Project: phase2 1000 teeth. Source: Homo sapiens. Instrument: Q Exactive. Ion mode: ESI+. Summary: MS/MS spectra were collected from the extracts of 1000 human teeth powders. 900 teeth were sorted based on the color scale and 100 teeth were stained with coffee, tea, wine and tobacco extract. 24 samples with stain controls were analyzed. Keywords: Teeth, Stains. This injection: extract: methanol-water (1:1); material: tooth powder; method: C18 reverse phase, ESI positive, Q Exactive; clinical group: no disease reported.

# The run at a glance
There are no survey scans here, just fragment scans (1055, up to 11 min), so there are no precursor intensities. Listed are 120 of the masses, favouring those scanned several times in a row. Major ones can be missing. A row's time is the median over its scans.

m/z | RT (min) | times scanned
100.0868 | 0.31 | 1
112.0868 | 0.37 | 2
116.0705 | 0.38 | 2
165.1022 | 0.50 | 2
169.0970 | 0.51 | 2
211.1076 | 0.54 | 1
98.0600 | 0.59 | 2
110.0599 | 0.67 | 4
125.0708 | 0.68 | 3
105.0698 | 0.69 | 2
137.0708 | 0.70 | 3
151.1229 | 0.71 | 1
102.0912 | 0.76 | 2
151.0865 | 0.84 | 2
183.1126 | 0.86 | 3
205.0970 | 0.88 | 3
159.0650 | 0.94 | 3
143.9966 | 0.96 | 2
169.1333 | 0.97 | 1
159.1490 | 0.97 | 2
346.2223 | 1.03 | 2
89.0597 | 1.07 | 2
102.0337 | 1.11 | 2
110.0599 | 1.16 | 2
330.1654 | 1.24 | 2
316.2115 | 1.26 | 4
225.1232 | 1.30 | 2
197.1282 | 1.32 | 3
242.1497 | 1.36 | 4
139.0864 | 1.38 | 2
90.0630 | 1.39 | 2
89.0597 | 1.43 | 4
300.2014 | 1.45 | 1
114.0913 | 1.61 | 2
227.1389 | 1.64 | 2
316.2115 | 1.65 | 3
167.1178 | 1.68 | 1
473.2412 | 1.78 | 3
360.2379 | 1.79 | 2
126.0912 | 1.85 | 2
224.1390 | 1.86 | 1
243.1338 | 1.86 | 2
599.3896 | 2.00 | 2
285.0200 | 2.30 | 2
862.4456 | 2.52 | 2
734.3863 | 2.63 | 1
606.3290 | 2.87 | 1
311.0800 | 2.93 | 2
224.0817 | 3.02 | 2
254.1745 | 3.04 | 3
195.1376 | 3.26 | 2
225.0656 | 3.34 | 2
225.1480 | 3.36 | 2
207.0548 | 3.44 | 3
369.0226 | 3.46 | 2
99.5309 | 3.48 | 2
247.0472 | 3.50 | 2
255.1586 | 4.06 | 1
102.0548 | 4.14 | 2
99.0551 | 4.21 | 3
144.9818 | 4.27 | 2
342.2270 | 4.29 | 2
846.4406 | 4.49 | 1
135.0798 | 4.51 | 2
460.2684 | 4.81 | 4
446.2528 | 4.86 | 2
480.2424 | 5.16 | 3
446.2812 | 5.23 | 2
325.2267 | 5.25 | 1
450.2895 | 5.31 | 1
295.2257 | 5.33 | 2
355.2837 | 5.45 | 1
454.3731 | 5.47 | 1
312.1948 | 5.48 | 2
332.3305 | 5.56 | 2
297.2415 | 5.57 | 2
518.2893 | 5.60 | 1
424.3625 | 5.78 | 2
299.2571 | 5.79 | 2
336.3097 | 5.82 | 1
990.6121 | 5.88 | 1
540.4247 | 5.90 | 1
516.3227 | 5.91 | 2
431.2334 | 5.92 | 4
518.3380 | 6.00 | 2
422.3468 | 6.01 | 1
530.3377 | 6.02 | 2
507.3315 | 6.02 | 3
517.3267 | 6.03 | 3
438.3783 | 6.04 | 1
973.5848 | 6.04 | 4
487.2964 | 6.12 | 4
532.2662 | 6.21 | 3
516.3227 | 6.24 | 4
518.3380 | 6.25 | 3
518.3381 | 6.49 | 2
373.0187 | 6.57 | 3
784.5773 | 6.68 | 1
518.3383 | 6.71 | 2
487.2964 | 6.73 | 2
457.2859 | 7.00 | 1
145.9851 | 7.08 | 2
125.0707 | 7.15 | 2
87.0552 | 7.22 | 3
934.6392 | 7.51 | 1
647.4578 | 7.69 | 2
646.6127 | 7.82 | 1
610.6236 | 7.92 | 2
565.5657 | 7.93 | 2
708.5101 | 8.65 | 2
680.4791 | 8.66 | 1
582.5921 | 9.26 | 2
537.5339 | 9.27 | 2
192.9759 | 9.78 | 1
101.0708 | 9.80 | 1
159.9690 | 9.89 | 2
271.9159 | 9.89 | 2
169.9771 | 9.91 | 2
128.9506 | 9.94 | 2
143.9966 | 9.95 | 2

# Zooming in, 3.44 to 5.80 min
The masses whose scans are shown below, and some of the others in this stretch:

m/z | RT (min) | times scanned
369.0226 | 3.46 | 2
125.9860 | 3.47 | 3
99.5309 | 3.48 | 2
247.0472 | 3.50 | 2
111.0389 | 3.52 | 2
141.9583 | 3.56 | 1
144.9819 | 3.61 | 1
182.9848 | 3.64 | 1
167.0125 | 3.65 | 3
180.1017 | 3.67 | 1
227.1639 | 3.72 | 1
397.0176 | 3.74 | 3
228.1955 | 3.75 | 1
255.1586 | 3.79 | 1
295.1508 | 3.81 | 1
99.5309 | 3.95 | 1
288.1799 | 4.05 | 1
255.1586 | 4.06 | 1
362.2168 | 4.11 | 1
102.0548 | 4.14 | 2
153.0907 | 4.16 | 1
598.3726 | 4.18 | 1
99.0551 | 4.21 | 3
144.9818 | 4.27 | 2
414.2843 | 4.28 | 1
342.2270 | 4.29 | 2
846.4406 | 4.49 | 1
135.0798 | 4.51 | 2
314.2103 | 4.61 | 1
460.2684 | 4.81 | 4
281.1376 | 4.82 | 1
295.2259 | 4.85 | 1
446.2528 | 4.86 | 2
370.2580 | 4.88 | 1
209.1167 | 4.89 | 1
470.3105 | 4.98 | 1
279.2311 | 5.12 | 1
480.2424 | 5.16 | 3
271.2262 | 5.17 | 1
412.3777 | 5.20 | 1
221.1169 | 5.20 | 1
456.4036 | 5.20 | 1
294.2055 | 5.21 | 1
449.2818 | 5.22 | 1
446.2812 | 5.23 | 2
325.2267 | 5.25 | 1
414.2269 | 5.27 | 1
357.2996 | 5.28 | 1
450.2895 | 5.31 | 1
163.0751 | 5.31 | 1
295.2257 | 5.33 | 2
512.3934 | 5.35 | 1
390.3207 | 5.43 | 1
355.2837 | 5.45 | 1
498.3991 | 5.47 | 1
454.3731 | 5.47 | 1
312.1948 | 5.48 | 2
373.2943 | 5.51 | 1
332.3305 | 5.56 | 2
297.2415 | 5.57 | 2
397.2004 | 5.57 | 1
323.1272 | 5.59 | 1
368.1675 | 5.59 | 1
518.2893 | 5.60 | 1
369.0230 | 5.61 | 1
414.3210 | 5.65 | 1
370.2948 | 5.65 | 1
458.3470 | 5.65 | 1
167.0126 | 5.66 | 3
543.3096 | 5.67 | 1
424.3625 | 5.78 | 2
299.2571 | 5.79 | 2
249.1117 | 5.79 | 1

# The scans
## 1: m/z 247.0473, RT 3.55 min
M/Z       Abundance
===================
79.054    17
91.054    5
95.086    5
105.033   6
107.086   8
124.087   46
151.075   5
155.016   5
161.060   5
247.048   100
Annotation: The ion is C13H8N2NaO2+. Another ion of the same compound would help confirm this.

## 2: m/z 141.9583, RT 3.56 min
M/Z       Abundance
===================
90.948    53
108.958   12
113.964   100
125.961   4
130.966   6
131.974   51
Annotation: Likely inorganic or metal-containing ion.

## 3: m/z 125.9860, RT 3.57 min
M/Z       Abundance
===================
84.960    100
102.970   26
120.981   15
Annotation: Reads as calcium adduct ion (CaC3H4NO2+).

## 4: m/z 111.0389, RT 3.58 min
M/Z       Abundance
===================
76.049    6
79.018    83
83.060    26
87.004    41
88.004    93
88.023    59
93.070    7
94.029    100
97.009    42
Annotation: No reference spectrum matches. No formula scored well.

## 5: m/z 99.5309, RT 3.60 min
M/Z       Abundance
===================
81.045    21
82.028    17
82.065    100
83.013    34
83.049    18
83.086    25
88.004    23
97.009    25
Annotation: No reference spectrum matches. No formula scored well.

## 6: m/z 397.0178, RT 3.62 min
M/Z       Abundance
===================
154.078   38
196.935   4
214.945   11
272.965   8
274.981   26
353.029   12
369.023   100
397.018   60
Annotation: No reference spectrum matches. Formula candidates: C19H14BrN2O3+ 0.12. Losses from the precursor: CO to 369.023, CO2 to 353.029.

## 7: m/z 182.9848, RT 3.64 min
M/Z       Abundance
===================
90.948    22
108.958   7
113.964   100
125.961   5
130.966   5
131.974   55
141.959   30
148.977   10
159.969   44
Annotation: Likely inorganic or metal-containing ion.

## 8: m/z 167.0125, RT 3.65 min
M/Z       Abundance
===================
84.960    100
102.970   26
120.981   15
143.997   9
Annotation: Likely inorganic or metal-containing ion.

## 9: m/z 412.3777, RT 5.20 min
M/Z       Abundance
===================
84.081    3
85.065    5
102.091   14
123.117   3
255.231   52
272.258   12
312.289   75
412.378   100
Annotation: Ion C25H50NO3+, likely [M+H]+ of C25H49NO3; structure open.
Peak assignments: 412.378 = C25H50NO3+ precursor; 312.289 = C19H38NO2+; 272.258 = C16H34NO2+; 255.231 = C16H31O2+; 123.117 = C9H15+; 102.091 = C5H12NO+; 85.065 = C5H9O+; 84.081 = C5H10N+
Possible structures for C25H49NO3 [M+H]+ (probability): CCCCCCCCCCCCCC(=O)OCCN1C(C)(C)CC(O)CC1(C)C (in silico), p=0.18; something else, p=0.82

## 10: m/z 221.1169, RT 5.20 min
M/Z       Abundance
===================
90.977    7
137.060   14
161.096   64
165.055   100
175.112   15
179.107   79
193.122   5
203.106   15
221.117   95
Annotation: The ion is C13H17O3+.
Peak assignments: 221.117 = C13H17O3+ precursor; 203.106 = C13H15O2+ loss of H2O; 193.122 = C12H17O2+ loss of CO; 179.107 = C11H15O2+ loss of C2H2O; 175.112 = C12H15O+ loss of CH2O2; 165.055 = C9H9O3+ loss of C4H8; 161.096 = C11H13O+ loss of C2H4O2; 137.060 = C8H9O2+ loss of C5H8O

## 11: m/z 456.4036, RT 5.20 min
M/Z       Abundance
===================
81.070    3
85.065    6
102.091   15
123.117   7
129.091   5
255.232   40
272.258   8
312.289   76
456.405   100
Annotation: The ion is C27H54NO4+. Class: Fatty Acyls.
Peak assignments: 456.405 = C27H54NO4+ precursor; 312.289 = C19H38NO2+; 272.258 = C16H34NO2+; 255.232 = C16H31O2+; 129.091 = C7H13O2+; 123.117 = C9H15+; 102.091 = C5H12NO+; 85.065 = C5H9O+; 81.070 = C6H9+

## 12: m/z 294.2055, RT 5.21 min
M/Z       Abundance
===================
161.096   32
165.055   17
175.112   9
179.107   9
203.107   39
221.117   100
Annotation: The ion is C17H28NO3+. Class: Benzene and substituted derivatives.
Peak assignments: 221.117 = C13H17O3+ loss of C4H11N; 179.107 = C11H15O2+; 175.112 = C12H15O+; 165.055 = C9H9O3+; 161.096 = C11H13O+

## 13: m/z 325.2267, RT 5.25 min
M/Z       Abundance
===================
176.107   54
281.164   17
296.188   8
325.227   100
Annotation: The ion is C21H29N2O+. Class: Benzene and substituted derivatives.
Peak assignments: 325.227 = C21H29N2O+ precursor; 296.188 = C19H24N2O+•; 281.164 = C18H21N2O+ loss of C3H8; 176.107 = C11H14NO+

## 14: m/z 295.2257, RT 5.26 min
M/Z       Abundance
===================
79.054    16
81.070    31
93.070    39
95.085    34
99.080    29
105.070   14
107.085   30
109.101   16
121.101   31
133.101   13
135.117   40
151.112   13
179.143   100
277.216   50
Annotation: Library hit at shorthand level: FA 18:3;O | C18H30O3 | [M+H]+.
Peak assignments: 277.216 = C18H29O2+ loss of H2O; 179.143 = C12H19O+; 151.112 = C10H15O+; 135.117 = C10H15+; 133.101 = C10H13+; 121.101 = C9H13+; 109.101 = C8H13+; 107.085 = C8H11+; 105.070 = C8H9+; 99.080 = C6H11O+; 95.085 = C7H11+; 93.070 = C7H9+; 81.070 = C6H9+; 79.054 = C6H7+

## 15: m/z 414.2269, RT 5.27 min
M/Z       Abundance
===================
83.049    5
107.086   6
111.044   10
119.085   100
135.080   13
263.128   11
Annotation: The ion is C24H32NO5+.
Peak assignments: 263.128 = C15H19O4+; 135.080 = C9H11O+; 119.085 = C9H11+; 111.044 = C6H7O2+; 107.086 = C8H11+; 83.049 = C5H7O+

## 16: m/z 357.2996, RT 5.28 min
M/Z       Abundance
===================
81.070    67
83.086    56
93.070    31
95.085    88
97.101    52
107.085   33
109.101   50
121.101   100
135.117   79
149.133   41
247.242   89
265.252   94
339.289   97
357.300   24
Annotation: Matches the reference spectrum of MG 18:1: C21H40O4, ion [M+H]+. Double-bond position and branching are not determined.
Peak assignments: 357.300 = C21H41O4+ precursor; 339.289 = C21H39O3+ loss of H2O; 265.252 = C18H33O+ loss of C3H8O3; 247.242 = C18H31+; 149.133 = C11H17+; 135.117 = C10H15+; 121.101 = C9H13+; 109.101 = C8H13+; 107.085 = C8H11+; 97.101 = C7H13+; 95.085 = C7H11+; 93.070 = C7H9+; 83.086 = C6H11+; 81.070 = C6H9+

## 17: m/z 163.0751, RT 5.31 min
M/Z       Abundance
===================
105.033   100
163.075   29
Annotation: Ion C10H11O2+, likely [M+H]+ of C10H10O2; structure open.
Peak assignments: 163.075 = C10H11O2+ precursor; 105.033 = C7H5O+ loss of C3H6O
Possible structures for C10H10O2 [M+H]+ (probability): Allyl benzoate, C=CCOC(=O)c1ccccc1, p=0.34; Benzoylacetone, CC(=O)CC(=O)c1ccccc1, p=0.15; 1-hexa-1,3,5-triynoxybutan-2-ol, C#CC#CC#COCC(O)CC, p=0.13; something else, p=0.38

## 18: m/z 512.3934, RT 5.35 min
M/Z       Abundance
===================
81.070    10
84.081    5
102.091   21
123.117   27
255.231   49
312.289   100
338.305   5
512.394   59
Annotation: Best ion formula, uncertain: C29H54NO6+.
Peak assignments: 512.394 = C29H54NO6+ precursor; 338.305 = C21H40NO2+; 312.289 = C19H38NO2+; 255.231 = C16H31O2+; 123.117 = C9H15+; 102.091 = C5H12NO+; 84.081 = C5H10N+; 81.070 = C6H9+

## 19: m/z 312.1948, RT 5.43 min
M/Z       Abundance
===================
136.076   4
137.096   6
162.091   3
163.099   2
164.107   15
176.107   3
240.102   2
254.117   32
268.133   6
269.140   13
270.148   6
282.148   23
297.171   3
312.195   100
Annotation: Ion C20H26NO2+, likely [M+H]+ of C20H25NO2; structure open.
Peak assignments: 312.195 = C20H26NO2+ precursor; 297.171 = C19H23NO2+•; 282.148 = C18H20NO2+ loss of C2H6; 270.148 = C17H20NO2+ loss of C3H6; 269.140 = C17H19NO2+•; 268.133 = C17H18NO2+ loss of C3H8; 254.117 = C16H16NO2+ loss of C4H10; 240.102 = C15H14NO2+ loss of C5H12; 176.107 = C11H14NO+; 164.107 = C10H14NO+; 162.091 = C10H12NO+; 137.096 = C9H13O+; 136.076 = C8H10NO+
Possible structures for C20H25NO2 [M+H]+ (probability): CC1=CC(=O)C(C(C)C)=CC1=Nc1cc(C(C)C)c(O)cc1C, p=0.41; something else, p=0.59

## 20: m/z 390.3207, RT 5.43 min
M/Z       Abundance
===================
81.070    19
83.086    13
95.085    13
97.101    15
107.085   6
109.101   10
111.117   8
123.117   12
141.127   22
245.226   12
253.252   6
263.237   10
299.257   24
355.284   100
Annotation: The ion is C21H44NO5+.
Peak assignments: 355.284 = C21H39O4+ loss of H2O + NH3; 299.257 = C18H35O3+ loss of C3H9NO2; 263.237 = C18H31O+; 253.252 = C17H33O+; 245.226 = C18H29+; 141.127 = C9H17O+; 123.117 = C9H15+; 111.117 = C8H15+; 109.101 = C8H13+; 107.085 = C8H11+; 97.101 = C7H13+; 95.085 = C7H11+; 83.086 = C6H11+; 81.070 = C6H9+

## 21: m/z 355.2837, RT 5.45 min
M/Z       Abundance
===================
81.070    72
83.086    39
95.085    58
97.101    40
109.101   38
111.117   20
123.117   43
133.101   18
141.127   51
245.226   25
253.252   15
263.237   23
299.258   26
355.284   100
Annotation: The ion is C21H39O4+.
Peak assignments: 355.284 = C21H39O4+ precursor; 299.258 = C18H35O3+ loss of C3H4O; 263.237 = C18H31O+ loss of C3H8O3; 253.252 = C17H33O+; 245.226 = C18H29+; 141.127 = C9H17O+; 133.101 = C10H13+; 123.117 = C9H15+; 111.117 = C8H15+; 109.101 = C8H13+; 97.101 = C7H13+; 95.085 = C7H11+; 83.086 = C6H11+; 81.070 = C6H9+

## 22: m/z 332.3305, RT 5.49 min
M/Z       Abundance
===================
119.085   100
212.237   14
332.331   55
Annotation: The ion is C23H42N+. Class: Benzene and substituted derivatives.
Peak assignments: 332.331 = C23H42N+ precursor; 212.237 = C14H30N+; 119.085 = C9H11+

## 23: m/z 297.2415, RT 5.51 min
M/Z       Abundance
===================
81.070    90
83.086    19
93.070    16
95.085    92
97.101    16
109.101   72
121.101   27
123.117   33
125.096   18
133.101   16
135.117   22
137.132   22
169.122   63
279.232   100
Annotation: The ion is C18H33O3+.
Peak assignments: 279.232 = C18H31O2+ loss of H2O; 169.122 = C10H17O2+; 137.132 = C10H17+; 135.117 = C10H15+; 133.101 = C10H13+; 125.096 = C8H13O+; 123.117 = C9H15+; 121.101 = C9H13+; 109.101 = C8H13+; 97.101 = C7H13+; 95.085 = C7H11+; 93.070 = C7H9+; 83.086 = C6H11+; 81.070 = C6H9+

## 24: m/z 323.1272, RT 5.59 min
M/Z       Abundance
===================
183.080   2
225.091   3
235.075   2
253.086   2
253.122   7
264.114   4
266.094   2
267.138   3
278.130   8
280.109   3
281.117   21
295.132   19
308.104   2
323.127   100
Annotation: The ion is C20H19O4+.
Peak assignments: 323.127 = C20H19O4+ precursor; 295.132 = C19H19O3+ loss of CO; 281.117 = C18H17O3+ loss of C2H2O; 280.109 = C18H16O3+•; 278.130 = C19H18O2+•; 267.138 = C18H19O2+ loss of C2O2; 264.114 = C18H16O2+•; 253.122 = C17H17O2+ loss of C3H2O2; 253.086 = C16H13O3+ loss of C4H6O; 235.075 = C16H11O2+ loss of C4H8O2; 225.091 = C15H13O2+ loss of C5H6O2; 183.080 = C13H11O+

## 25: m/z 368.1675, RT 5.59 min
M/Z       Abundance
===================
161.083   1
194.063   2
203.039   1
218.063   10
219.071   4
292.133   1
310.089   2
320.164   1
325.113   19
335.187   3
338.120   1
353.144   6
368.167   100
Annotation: Ion C22H26NO2S+, likely [M+H]+ of C22H25NO2S; structure open.
Peak assignments: 368.167 = C22H26NO2S+ precursor; 353.144 = C21H23NO2S+•; 338.120 = C20H20NO2S+ loss of C2H6; 335.187 = C22H25NO2+•; 325.113 = C19H19NO2S+•; 320.164 = C21H22NO2+ loss of CH4S; 310.089 = C18H16NO2S+ loss of C4H10; 292.133 = C19H18NO2+ loss of C3H8S; 219.071 = C12H13NOS+•; 218.063 = C12H12NOS+; 194.063 = C10H12NOS+

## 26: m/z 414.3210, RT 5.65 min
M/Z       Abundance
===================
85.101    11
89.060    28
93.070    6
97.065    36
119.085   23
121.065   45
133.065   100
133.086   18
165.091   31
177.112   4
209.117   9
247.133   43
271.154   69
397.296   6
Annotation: The ion is C23H44NO5+. Class: Phenol ethers.
Peak assignments: 397.296 = C23H41O5+ loss of NH3; 271.154 = C14H23O5+; 209.117 = C12H17O3+; 165.091 = C10H13O2+; 133.065 = C9H9O+; 121.065 = C8H9O+; 119.085 = C9H11+; 97.065 = C6H9O+; 93.070 = C7H9+; 85.101 = C6H13+

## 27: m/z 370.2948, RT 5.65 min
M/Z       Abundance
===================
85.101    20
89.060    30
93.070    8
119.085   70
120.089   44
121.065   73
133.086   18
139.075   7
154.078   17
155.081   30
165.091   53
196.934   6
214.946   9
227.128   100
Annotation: Ion C21H40NO4+, likely [M+NH4]+ of C21H36O4; structure open.
Peak assignments: 227.128 = C12H19O4+; 165.091 = C10H13O2+; 154.078 = C12H10+•; 139.075 = C8H11O2+; 121.065 = C8H9O+; 119.085 = C9H11+; 93.070 = C7H9+; 85.101 = C6H13+
Possible structures for C21H36O4 [M+NH4]+ (probability): CCCCCCC(C)(C)c1ccc(OCCOCCOCCO)cc1, p=0.29; something else, p=0.71

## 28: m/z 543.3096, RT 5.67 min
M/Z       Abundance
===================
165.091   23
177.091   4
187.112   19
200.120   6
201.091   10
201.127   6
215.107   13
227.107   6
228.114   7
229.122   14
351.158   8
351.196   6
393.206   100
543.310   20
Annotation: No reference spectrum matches. Formula candidates: C35H43O5+ 0.57. Assuming C35H43O5+: assigned product ions: 393.206 C25H29O4+, 351.196 C23H27O3+, 351.158 C22H23O4+, 229.122 C15H17O2+, 227.107 C15H15O2+, 215.107 C14H15O2+, 201.127 C14H17O+, 201.091 C13H13O2+, 187.112 C13H15O+, 177.091 C11H13O2+, 165.091 C10H13O2+.

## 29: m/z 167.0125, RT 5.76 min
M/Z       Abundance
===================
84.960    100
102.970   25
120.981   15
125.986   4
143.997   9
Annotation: Likely inorganic or metal-containing ion.

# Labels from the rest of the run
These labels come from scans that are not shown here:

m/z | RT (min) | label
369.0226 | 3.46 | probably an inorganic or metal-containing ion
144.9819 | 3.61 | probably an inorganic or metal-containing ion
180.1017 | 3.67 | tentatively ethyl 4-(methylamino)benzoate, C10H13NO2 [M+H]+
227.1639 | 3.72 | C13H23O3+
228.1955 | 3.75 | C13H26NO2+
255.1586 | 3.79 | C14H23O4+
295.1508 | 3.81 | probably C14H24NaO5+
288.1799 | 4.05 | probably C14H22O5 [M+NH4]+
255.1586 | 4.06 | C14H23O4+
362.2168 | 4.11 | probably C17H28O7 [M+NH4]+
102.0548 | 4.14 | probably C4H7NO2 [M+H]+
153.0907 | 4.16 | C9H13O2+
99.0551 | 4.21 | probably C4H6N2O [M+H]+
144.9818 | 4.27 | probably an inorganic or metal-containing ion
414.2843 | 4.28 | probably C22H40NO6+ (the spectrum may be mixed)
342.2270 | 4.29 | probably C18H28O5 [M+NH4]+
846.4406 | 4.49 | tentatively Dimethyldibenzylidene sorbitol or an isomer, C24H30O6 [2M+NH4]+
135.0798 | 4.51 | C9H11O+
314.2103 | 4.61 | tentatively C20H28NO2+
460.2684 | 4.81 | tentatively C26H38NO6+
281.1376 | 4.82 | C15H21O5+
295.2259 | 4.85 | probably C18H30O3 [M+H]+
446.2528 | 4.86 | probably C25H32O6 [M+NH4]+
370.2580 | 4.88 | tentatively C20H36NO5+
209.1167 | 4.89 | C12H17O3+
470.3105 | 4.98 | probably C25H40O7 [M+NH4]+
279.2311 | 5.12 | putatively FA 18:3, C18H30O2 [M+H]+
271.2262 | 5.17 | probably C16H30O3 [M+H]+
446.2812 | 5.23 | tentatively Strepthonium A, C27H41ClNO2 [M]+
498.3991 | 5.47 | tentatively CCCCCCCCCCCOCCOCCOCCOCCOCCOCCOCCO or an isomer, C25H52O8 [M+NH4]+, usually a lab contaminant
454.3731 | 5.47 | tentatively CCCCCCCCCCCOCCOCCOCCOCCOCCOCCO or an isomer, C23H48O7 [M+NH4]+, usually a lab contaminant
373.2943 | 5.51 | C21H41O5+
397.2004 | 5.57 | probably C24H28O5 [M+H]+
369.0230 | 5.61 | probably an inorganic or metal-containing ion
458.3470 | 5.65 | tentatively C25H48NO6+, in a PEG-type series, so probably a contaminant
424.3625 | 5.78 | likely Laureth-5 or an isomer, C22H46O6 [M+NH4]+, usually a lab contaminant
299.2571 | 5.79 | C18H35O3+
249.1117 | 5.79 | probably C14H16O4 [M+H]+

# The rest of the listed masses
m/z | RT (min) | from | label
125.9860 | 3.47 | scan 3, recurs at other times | probably a calcium adduct ion (perhaps background, or a peak's tail)
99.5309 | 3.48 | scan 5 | no label
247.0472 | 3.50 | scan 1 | probably C13H8N2NaO2+
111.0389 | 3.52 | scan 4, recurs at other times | no label (perhaps background, or a peak's tail)
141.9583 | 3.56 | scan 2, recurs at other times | probably an inorganic or metal-containing ion (perhaps background, or a peak's tail)
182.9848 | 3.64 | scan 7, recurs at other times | probably an inorganic or metal-containing ion (perhaps background, or a peak's tail)
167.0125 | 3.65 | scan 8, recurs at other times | probably an inorganic or metal-containing ion (perhaps background, or a peak's tail)
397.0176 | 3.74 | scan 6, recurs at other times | no label (perhaps background, or a peak's tail)
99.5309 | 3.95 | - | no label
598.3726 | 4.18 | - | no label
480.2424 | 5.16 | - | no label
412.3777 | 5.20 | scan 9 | probably C25H49NO3 [M+H]+
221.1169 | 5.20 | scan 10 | C13H17O3+
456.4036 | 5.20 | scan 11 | C27H54NO4+
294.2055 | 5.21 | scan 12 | C17H28NO3+
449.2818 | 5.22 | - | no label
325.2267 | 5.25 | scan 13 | C21H29N2O+
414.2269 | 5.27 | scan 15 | C24H32NO5+
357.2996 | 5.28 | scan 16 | putatively MG 18:1, C21H40O4 [M+H]+
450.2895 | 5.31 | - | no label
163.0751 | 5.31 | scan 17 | probably C10H10O2 [M+H]+
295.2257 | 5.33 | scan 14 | putatively FA 18:3;O, C18H30O3 [M+H]+
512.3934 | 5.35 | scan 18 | tentatively C29H54NO6+
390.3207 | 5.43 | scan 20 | C21H44NO5+
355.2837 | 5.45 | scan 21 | C21H39O4+
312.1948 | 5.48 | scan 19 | probably C20H25NO2 [M+H]+
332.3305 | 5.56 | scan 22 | C23H42N+
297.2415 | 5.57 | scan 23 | C18H33O3+
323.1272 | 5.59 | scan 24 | C20H19O4+
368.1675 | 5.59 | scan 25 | probably C22H25NO2S [M+H]+
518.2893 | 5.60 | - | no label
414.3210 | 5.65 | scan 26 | C23H44NO5+, in a PEG-type series, so probably a contaminant
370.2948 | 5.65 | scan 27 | probably C21H36O4 [M+NH4]+, in a PEG-type series, so probably a contaminant
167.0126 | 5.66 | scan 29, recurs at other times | probably an inorganic or metal-containing ion (perhaps background, or a peak's tail)
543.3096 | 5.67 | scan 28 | no label